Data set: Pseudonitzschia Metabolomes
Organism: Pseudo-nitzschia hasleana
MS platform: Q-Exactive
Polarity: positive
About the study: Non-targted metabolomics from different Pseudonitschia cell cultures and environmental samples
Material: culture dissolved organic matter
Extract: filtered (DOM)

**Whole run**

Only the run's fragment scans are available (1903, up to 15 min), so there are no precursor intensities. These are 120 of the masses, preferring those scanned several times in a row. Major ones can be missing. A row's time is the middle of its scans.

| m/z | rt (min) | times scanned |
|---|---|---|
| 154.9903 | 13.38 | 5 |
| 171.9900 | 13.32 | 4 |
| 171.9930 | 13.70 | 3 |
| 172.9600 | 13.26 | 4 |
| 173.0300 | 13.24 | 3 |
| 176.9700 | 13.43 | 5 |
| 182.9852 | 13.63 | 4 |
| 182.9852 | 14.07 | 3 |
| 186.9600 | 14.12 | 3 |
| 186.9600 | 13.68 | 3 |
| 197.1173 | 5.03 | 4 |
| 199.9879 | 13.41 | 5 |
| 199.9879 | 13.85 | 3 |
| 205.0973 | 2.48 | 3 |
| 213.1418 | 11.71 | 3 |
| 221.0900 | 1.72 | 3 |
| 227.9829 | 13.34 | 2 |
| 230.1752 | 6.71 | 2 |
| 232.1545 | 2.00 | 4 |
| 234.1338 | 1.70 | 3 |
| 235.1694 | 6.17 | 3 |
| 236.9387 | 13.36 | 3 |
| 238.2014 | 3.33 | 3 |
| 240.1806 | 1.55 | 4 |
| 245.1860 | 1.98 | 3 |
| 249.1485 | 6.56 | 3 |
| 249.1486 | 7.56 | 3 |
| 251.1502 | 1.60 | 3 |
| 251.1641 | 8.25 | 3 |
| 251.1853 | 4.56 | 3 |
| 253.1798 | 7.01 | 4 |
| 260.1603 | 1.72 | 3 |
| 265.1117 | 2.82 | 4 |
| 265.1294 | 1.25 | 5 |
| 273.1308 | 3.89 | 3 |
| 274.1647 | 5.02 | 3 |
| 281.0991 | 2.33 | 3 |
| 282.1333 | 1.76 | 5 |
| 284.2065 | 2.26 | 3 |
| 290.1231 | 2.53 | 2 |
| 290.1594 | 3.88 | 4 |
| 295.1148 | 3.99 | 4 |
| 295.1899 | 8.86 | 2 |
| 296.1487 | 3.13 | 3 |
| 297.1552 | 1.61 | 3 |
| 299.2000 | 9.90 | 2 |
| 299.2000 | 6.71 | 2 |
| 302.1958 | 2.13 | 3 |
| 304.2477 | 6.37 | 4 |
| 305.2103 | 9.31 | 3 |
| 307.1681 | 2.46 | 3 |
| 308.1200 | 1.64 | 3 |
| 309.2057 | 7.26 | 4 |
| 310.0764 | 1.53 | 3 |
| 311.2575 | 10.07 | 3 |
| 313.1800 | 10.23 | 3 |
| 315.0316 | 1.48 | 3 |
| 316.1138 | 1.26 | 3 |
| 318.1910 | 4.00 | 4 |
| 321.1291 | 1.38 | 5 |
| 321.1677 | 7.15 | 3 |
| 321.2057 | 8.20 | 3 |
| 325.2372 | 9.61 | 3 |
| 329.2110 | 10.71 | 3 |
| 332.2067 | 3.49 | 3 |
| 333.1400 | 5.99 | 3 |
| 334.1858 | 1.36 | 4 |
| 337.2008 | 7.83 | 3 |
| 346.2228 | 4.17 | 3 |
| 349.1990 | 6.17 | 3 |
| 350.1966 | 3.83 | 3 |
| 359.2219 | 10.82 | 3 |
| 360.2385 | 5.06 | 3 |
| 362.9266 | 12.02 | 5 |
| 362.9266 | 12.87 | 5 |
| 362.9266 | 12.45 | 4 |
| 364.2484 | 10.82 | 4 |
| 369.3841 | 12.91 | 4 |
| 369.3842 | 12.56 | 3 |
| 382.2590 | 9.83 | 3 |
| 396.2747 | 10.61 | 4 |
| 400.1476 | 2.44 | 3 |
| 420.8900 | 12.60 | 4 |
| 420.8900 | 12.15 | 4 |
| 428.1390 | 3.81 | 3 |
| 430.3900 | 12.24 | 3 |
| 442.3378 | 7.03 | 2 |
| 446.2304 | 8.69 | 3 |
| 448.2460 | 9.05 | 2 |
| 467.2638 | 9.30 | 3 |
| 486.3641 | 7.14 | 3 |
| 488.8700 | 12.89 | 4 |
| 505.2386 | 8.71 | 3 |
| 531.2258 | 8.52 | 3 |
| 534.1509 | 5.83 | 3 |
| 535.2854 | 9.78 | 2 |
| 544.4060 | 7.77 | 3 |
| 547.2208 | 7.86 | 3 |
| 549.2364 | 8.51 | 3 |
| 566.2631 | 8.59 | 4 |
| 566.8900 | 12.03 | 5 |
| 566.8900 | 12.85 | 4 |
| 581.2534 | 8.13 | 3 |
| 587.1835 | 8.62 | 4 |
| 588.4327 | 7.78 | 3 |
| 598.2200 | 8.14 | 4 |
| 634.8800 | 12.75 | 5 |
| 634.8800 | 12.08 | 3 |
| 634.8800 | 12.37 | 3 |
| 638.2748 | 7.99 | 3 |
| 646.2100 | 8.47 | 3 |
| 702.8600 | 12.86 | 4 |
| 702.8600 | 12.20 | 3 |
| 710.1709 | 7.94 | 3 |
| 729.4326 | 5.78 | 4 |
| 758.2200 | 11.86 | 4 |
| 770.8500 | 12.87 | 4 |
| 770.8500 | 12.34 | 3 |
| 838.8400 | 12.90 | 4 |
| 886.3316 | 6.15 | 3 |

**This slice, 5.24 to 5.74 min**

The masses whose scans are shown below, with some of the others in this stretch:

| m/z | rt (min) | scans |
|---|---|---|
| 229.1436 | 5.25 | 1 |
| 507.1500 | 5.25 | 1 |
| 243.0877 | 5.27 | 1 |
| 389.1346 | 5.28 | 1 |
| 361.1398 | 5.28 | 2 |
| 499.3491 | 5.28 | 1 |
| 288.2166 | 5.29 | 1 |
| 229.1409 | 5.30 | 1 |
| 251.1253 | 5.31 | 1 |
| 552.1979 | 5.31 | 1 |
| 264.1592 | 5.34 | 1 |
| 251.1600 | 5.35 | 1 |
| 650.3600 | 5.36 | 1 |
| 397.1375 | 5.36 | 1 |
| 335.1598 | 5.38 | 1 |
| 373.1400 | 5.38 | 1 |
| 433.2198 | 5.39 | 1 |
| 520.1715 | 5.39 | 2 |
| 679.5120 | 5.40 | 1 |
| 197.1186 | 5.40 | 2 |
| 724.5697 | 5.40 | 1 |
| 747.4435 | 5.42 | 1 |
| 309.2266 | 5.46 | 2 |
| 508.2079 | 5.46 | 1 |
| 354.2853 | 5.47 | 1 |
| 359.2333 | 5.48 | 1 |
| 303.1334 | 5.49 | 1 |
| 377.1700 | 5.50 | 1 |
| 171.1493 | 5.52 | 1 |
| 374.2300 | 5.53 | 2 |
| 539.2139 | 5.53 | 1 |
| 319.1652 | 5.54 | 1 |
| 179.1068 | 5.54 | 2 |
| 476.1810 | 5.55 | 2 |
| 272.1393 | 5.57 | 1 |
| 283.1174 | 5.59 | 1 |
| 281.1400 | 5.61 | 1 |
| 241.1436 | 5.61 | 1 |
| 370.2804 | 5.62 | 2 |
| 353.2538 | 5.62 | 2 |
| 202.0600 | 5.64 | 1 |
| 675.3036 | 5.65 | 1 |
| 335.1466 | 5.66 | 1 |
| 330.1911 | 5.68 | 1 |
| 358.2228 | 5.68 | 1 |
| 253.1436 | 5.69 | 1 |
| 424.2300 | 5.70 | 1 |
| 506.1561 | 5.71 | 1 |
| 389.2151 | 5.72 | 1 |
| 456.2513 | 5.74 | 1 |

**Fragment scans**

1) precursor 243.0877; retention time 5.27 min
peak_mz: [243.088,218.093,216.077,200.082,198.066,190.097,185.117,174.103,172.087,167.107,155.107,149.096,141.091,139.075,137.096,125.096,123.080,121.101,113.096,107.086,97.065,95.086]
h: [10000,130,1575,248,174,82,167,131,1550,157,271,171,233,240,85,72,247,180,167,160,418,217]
[M+H]+ of C12H10N4O2; probably lumichrome, Cc1cc2nc3[nH]c(=O)[nH]c(=O)c3nc2cc1C or a near isomer. (p = 0.84).
Fragment ions:
  172.087 C10H10N3+ loss of C2HNO2
  198.066 C11H8N3O+ loss of CH3NO
  200.082 C11H10N3O+ loss of HNCO
  216.077 C11H10N3O2+ loss of HCN
  243.088 precursor

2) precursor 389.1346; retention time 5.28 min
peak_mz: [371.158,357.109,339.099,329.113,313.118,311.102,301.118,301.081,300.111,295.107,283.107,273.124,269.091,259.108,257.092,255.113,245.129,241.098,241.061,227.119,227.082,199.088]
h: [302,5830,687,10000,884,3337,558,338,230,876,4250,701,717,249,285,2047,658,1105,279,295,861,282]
Ion C19H21N2O7+, likely [M+H]+ of C19H20N2O7; structure open. (p = 0.81).
Fragment ions:
  227.082 C13H11N2O2+
  241.098 C14H13N2O2+
  245.129 C14H17N2O2+
  255.113 C15H15N2O2+
  269.091 C15H13N2O3+
  273.124 C15H17N2O3+
  283.107 C16H15N2O3+
  295.107 C17H15N2O3+ loss of C2H6O4
  301.118 C16H17N2O4+ loss of C3H4O3
  311.102 C17H15N2O4+ loss of C2H6O3
  313.118 C17H17N2O4+ loss of C2H4O3
  329.113 C17H17N2O5+ loss of C2H4O2
  339.099 C18H15N2O5+
  357.109 C18H17N2O6+ loss of CH4O

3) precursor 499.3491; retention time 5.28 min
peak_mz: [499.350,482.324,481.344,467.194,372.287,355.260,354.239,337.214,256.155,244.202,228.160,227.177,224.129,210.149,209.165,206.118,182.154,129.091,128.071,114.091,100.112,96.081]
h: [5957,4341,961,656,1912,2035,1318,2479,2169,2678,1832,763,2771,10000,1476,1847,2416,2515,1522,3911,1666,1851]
Ion C25H47N4O6+, likely [M+H]+ of C25H46N4O6; structure open. (p = 0.99). Likely class: Fatty Acyls.
Fragment ions:
  96.081 C6H10N+
  100.112 C6H14N+
  114.091 C6H12NO+
  128.071 C6H10NO2+
  129.091 C7H13O2+
  182.154 C11H20NO+
  206.118 C12H16NO2+
  209.165 C12H21N2O+
  210.149 C12H20NO2+
  224.129 C12H18NO3+
  228.160 C12H22NO3+
  244.202 C12H26N3O2+
  256.155 C13H22NO4+
  337.214 C18H29N2O4+
  354.239 C18H32N3O4+
  355.260 C19H35N2O4+
  482.324 C25H44N3O6+ loss of NH3
  499.350 precursor

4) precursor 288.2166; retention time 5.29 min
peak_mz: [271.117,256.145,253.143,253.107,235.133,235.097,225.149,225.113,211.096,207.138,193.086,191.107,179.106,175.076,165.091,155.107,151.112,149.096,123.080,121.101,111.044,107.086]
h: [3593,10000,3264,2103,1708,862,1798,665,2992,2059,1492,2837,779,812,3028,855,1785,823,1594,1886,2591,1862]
By mass alone: 155.107 C9H15O2+. No confident formula. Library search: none.

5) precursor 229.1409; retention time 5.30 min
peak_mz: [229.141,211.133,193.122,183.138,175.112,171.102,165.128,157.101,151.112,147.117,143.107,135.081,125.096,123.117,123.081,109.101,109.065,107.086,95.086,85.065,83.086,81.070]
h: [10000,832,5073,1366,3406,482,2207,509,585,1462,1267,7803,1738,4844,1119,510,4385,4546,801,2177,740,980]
The ion is C10H22NaO4+. This ion alone may not settle the call.

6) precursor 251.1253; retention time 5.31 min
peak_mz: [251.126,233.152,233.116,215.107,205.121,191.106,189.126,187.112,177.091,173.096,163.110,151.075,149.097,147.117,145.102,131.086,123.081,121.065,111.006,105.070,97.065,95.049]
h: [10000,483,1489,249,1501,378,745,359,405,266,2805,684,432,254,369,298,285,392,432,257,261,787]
Ion C12H20NaO4+, likely [M+Na]+ of C12H20O4; structure open. (p = 0.76).
Fragment ions:
  95.049 C6H7O+
  97.065 C6H9O+
  105.070 C8H9+
  111.006 C3H4NaO3+
  121.065 C8H9O+
  123.081 C8H11O+
  131.086 C10H11+
  145.102 C11H13+
  147.117 C11H15+
  149.097 C10H13O+
  151.075 C9H11O2+
  163.110 C9H16NaO+ loss of C3H4O3
  173.096 C12H13O+
  177.091 C11H13O2+
  189.126 C11H18NaO+ loss of CH2O3
  191.106 C12H15O2+
  205.121 C11H18NaO2+ loss of CH2O2
  233.116 C12H18NaO3+ loss of H2O
  251.126 precursor

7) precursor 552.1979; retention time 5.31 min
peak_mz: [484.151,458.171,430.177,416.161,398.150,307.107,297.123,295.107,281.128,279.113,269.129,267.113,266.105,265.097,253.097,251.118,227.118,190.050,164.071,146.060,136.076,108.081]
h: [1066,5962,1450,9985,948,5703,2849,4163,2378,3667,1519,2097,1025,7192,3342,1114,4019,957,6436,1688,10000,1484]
By mass alone: 136.076 C8H10NO+, 108.081 C7H10N+. Possible markers: 136.076 (tyrosine immonium). Tentative formulas, best first: C28H30N3O9+ 0.26. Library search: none.

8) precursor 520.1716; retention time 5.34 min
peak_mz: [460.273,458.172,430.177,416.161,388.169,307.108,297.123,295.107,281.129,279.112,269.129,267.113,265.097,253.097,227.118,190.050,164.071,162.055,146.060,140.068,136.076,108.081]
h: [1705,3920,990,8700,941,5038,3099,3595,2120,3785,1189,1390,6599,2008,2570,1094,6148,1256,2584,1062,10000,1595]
By mass alone: 136.076 C8H10NO+, 108.081 C7H10N+. Possible markers: 136.076 (tyrosine immonium). Tentative formulas, best first: C27H26N3O8+ 0.32. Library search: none.

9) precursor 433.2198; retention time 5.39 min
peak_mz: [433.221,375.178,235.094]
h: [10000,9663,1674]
The ion is C22H34NaO7+. (p = 0.99).
Fragment ions:
  235.094 C11H16NaO4+
  375.178 C19H28NaO6+ loss of C3H6O
  433.221 precursor

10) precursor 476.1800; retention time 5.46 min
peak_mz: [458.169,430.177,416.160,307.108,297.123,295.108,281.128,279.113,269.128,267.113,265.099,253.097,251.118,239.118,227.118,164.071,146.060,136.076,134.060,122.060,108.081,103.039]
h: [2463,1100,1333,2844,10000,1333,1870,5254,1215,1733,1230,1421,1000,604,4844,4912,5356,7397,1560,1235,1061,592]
The ion is C26H26N3O6+. (p = 0.97).
Fragment ions:
  103.039 C4H7O3+
  108.081 C7H10N+
  122.060 C7H8NO+
  134.060 C8H8NO+
  136.076 C8H10NO+
  146.060 C9H8NO+
  164.071 C9H10NO2+
  227.118 C14H15N2O+
  239.118 C15H15N2O+
  251.118 C16H15N2O+
  253.097 C15H13N2O2+
  267.113 C16H15N2O2+
  279.113 C17H15N2O2+
  281.128 C17H17N2O2+
  295.108 C17H15N2O3+
  297.123 C17H17N2O3+
  307.108 C18H15N2O3+
  416.160 C24H22N3O4+ loss of C2H4O2
  430.177 C25H24N3O4+ loss of CH2O2

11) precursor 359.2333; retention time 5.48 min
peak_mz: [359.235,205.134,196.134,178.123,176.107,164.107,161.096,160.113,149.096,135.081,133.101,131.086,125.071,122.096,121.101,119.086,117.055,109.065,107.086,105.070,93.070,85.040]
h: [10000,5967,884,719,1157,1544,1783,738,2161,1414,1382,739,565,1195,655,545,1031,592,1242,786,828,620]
Ion C21H31N2O3+, likely [M+H]+ of C21H30N2O3; structure open. (p = 0.81).
Fragment ions:
  85.040 C3H5N2O+
  93.070 C7H9+
  105.070 C8H9+
  107.086 C8H11+
  109.065 C7H9O+
  117.055 C5H9O3+
  119.086 C9H11+
  121.101 C9H13+
  122.096 C8H12N+
  125.071 C6H9N2O+
  131.086 C10H11+
  133.101 C10H13+
  135.081 C9H11O+
  149.096 C10H13O+
  160.113 C11H14N+
  161.096 C11H13O+
  164.107 C10H14NO+
  176.107 C11H14NO+
  178.123 C11H16NO+
  196.134 C11H18NO2+
  205.134 C12H17N2O+
  359.235 precursor

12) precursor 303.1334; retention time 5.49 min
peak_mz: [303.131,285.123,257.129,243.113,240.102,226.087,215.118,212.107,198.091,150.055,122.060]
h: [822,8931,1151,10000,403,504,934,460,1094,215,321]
Ion C16H19N2O4+, likely [M+H]+ of C16H18N2O4; structure open. (p = 0.93).
Fragment ions:
  198.091 C13H12NO+
  212.107 C14H14NO+ loss of C2H5NO3
  215.118 C13H15N2O+ loss of C3H4O3
  226.087 C14H12NO2+ loss of C2H7NO2
  240.102 C15H14NO2+ loss of CH5NO2
  243.113 C14H15N2O2+ loss of C2H4O2
  257.129 C15H17N2O2+ loss of CH2O2
  285.123 C16H17N2O3+ loss of H2O
Structure candidates for C16H18N2O4 [M+H]+, most likely first:
  C=CC1=C(C)C(=CC2=C(C)C(CCC(=O)O)C(=O)N2)NC1=O 0.38
  C=CC1=C(C)C(=O)NC1=CC1=C(C)C(CCC(=O)O)C(=O)N1 0.35
  something else 0.27

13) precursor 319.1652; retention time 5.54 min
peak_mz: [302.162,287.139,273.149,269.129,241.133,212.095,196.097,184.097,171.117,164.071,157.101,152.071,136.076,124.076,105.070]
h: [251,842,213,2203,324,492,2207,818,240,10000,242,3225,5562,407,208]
Ion C17H23N2O4+, likely [M+H]+ of C17H22N2O4; structure open. (p = 0.91).
Fragment ions:
  124.076 C7H10NO+
  136.076 C8H10NO+
  152.071 C8H10NO2+
  164.071 C9H10NO2+
  184.097 C9H14NO3+
  196.097 C10H14NO3+
  269.129 C16H17N2O2+
  287.139 C16H19N2O3+ loss of CH4O

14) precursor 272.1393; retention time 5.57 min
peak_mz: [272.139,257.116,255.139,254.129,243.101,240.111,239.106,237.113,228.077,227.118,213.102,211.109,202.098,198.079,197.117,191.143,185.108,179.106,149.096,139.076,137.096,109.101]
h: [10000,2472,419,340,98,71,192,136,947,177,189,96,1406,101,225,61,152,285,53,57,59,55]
Best ion formula, uncertain: C15H18N3O2+. (p = 0.65).
Fragment ions:
  179.106 C11H15O2+ loss of C4H3N3
  185.108 C12H13N2+ loss of C3H5NO2
  202.098 C11H12N3O+ loss of C4H6O
  213.102 C13H13N2O+ loss of C2H5NO
  227.118 C14H15N2O+ loss of CH3NO
  228.077 C12H10N3O2+ loss of C3H8
  254.129 C15H16N3O+ loss of H2O
  257.116 C14H15N3O2+•
  272.139 precursor

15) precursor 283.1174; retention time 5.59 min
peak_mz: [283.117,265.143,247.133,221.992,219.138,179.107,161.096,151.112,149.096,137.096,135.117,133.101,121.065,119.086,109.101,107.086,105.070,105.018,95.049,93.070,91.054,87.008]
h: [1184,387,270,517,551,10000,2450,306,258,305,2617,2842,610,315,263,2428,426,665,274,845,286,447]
Ion C14H19O6+, likely [M+H]+ of C14H18O6; structure open. (p = 0.84).
Fragment ions:
  87.008 C3H3O3+
  93.070 C7H9+
  105.018 C3H5O4+
  105.070 C8H9+
  107.086 C8H11+
  121.065 C8H9O+
  133.101 C10H13+
  135.117 C10H15+
  161.096 C11H13O+
  179.107 C11H15O2+
  283.117 precursor

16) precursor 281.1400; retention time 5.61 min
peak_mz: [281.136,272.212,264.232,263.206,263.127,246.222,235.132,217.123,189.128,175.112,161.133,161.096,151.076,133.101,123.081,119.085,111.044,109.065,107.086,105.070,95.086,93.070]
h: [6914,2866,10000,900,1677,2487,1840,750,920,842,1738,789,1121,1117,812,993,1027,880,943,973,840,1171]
By mass alone: 161.133 C12H17+, 151.076 C9H11O2+, 133.101 C10H13+, 123.081 C8H11O+, 119.085 C9H11+, 111.044 C6H7O2+, 109.065 C7H9O+, 107.086 C8H11+, 105.070 C8H9+, 95.086 C7H11+, 93.070 C7H9+. No confident formula. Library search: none.

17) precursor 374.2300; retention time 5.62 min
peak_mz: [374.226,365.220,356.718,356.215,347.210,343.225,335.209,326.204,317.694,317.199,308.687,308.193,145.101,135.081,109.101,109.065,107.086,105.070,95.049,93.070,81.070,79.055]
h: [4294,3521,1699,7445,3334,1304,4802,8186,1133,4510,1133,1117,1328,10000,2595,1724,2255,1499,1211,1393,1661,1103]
By mass alone: 145.101 C11H13+, 135.081 C9H11O+, 109.101 C8H13+, 109.065 C7H9O+, 107.086 C8H11+, 105.070 C8H9+, 95.049 C6H7O+, 93.070 C7H9+, 81.070 C6H9+, 79.055 C6H7+. No confident formula. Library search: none.

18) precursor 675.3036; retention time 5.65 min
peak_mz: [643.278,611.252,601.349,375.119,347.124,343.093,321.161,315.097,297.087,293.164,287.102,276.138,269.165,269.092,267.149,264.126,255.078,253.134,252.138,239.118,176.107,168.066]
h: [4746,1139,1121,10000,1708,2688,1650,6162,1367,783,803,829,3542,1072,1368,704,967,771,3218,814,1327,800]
Best ion formula, uncertain: C36H43N4O9+. (p = 0.79).
Fragment ions:
  168.066 C8H10NO3+
  176.107 C11H14NO+
  239.118 C15H15N2O+
  252.138 C17H18NO+
  253.134 C16H17N2O+
  255.078 C14H11N2O3+
  267.149 C17H19N2O+
  269.092 C15H13N2O3+
  269.165 C17H21N2O+
  276.138 C19H18NO+
  287.102 C15H15N2O4+
  297.087 C16H13N2O4+
  315.097 C16H15N2O5+
  321.161 C20H21N2O2+
  343.093 C17H15N2O6+
  347.124 C17H19N2O6+
  375.119 C18H19N2O7+
  643.278 C35H39N4O8+ loss of CH4O

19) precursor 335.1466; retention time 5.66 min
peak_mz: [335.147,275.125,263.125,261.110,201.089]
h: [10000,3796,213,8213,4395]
Ion C16H24NaO6+, likely [M+Na]+ of C16H24O6; structure open. (p = 0.89).
Fragment ions:
  201.089 C11H14NaO2+
  261.110 C13H18NaO4+ loss of C3H6O2
  275.125 C14H20NaO4+ loss of C2H4O2
  335.147 precursor

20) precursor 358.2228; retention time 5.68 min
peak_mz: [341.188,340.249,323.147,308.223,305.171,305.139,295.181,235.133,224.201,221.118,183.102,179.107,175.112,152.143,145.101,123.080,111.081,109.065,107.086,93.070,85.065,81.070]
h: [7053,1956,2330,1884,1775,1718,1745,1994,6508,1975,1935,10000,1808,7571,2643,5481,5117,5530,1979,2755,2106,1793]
Best ion formula, uncertain: C18H32NO6+. (p = 0.60).
Fragment ions:
  81.070 C6H9+
  85.065 C5H9O+
  93.070 C7H9+
  107.086 C8H11+
  109.065 C7H9O+
  111.081 C7H11O+
  123.080 C8H11O+
  145.101 C11H13+
  152.143 C10H18N+
  175.112 C12H15O+
  179.107 C11H15O2+
  183.102 C10H15O3+
  224.201 C14H26NO+

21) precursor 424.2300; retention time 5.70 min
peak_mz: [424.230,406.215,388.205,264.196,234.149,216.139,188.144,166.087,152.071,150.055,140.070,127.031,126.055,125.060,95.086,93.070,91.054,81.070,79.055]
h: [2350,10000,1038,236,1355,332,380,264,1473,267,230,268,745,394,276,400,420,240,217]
By mass alone: 152.071 C8H10NO2+, 126.055 C6H8NO2+. No confident formula. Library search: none.

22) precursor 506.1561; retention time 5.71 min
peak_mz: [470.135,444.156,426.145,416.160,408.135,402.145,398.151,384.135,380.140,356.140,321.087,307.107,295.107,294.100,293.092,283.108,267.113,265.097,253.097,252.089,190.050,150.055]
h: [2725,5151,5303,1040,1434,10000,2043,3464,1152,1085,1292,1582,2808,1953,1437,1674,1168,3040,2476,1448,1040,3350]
Reads as metal adduct ion. (p = 0.66)

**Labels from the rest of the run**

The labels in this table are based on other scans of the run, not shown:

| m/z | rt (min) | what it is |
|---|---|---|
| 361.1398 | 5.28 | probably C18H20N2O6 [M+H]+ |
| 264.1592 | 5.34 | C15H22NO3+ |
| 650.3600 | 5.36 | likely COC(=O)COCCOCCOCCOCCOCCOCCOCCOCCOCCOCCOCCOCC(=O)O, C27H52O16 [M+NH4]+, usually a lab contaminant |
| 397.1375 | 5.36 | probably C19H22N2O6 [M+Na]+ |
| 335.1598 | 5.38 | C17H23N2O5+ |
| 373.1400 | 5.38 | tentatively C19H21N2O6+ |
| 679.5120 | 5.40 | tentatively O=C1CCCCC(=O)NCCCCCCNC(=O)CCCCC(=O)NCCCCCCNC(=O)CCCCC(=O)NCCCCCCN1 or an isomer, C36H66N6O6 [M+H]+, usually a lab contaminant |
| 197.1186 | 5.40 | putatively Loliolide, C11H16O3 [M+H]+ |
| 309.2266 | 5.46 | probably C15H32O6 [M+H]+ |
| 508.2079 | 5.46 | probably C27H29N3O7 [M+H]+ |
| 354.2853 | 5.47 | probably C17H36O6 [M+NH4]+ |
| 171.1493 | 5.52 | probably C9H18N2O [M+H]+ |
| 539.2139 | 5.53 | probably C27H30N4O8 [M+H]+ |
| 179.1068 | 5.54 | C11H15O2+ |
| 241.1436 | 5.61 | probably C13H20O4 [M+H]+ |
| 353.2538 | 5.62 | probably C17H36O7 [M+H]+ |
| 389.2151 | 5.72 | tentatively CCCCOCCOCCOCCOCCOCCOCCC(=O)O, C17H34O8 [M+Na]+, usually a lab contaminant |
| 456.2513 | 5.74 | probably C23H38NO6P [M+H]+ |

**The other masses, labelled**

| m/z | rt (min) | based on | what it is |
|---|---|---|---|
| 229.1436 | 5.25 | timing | probably [M+H]+ of the molecule that gives 251.1253 (C12H20O4) |
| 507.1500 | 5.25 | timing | probably [2M+Na]+ of the molecule that gives 243.0877 (likely lumichrome or an isomer) |
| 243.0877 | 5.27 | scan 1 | likely lumichrome or an isomer, C12H10N4O2 [M+H]+ |
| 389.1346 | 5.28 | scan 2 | probably C19H20N2O7 [M+H]+ |
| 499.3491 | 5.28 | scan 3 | probably C25H46N4O6 [M+H]+ |
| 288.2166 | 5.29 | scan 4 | unlabelled |
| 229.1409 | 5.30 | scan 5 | probably C10H22NaO4+ |
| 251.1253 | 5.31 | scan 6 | probably C12H20O4 [M+Na]+ |
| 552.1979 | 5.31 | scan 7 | unlabelled |
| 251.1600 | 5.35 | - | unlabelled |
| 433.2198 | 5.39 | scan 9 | C22H34NaO7+ |
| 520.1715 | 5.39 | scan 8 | unlabelled |
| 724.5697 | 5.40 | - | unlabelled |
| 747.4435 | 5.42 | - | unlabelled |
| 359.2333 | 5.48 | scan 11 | probably C21H30N2O3 [M+H]+ |
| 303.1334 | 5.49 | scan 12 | probably C16H18N2O4 [M+H]+ |
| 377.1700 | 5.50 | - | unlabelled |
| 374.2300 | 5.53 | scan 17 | unlabelled |
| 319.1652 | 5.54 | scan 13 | probably C17H22N2O4 [M+H]+ |
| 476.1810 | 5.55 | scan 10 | C26H26N3O6+ |
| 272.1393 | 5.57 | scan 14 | tentatively C15H18N3O2+ |
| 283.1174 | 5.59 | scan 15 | probably C14H18O6 [M+H]+ |
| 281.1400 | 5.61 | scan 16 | unlabelled |
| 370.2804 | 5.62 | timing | probably [M+NH4]+ of the molecule that gives 353.2538 (C17H36O7) |
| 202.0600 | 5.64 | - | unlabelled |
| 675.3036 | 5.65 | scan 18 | tentatively C36H43N4O9+ |
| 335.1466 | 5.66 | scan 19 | probably C16H24O6 [M+Na]+ |
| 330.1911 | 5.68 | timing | probably [M+NH4]+ of the molecule that gives 335.1466 (C16H24O6) |
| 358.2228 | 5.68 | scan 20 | tentatively C18H32NO6+ |
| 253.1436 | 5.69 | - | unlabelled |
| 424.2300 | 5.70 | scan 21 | unlabelled |
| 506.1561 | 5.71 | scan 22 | probably a metal adduct ion |

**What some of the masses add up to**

- At 5.27 min, 2 masses probably come from one molecule, likely lumichrome or an isomer (C12H10N4O2): 243.0877 [M+H]+ and 507.1500 [2M+Na]+.
- At 5.31 min, 2 masses probably come from one molecule, C12H20O4: 251.1253 [M+Na]+ and 229.1436 [M+H]+.
- At 5.62 min, 2 masses probably come from one molecule, C17H36O7: 353.2538 [M+H]+ and 370.2804 [M+NH4]+.
- At 5.66 min, 2 masses probably come from one molecule, C16H24O6: 335.1466 [M+Na]+ and 330.1911 [M+NH4]+.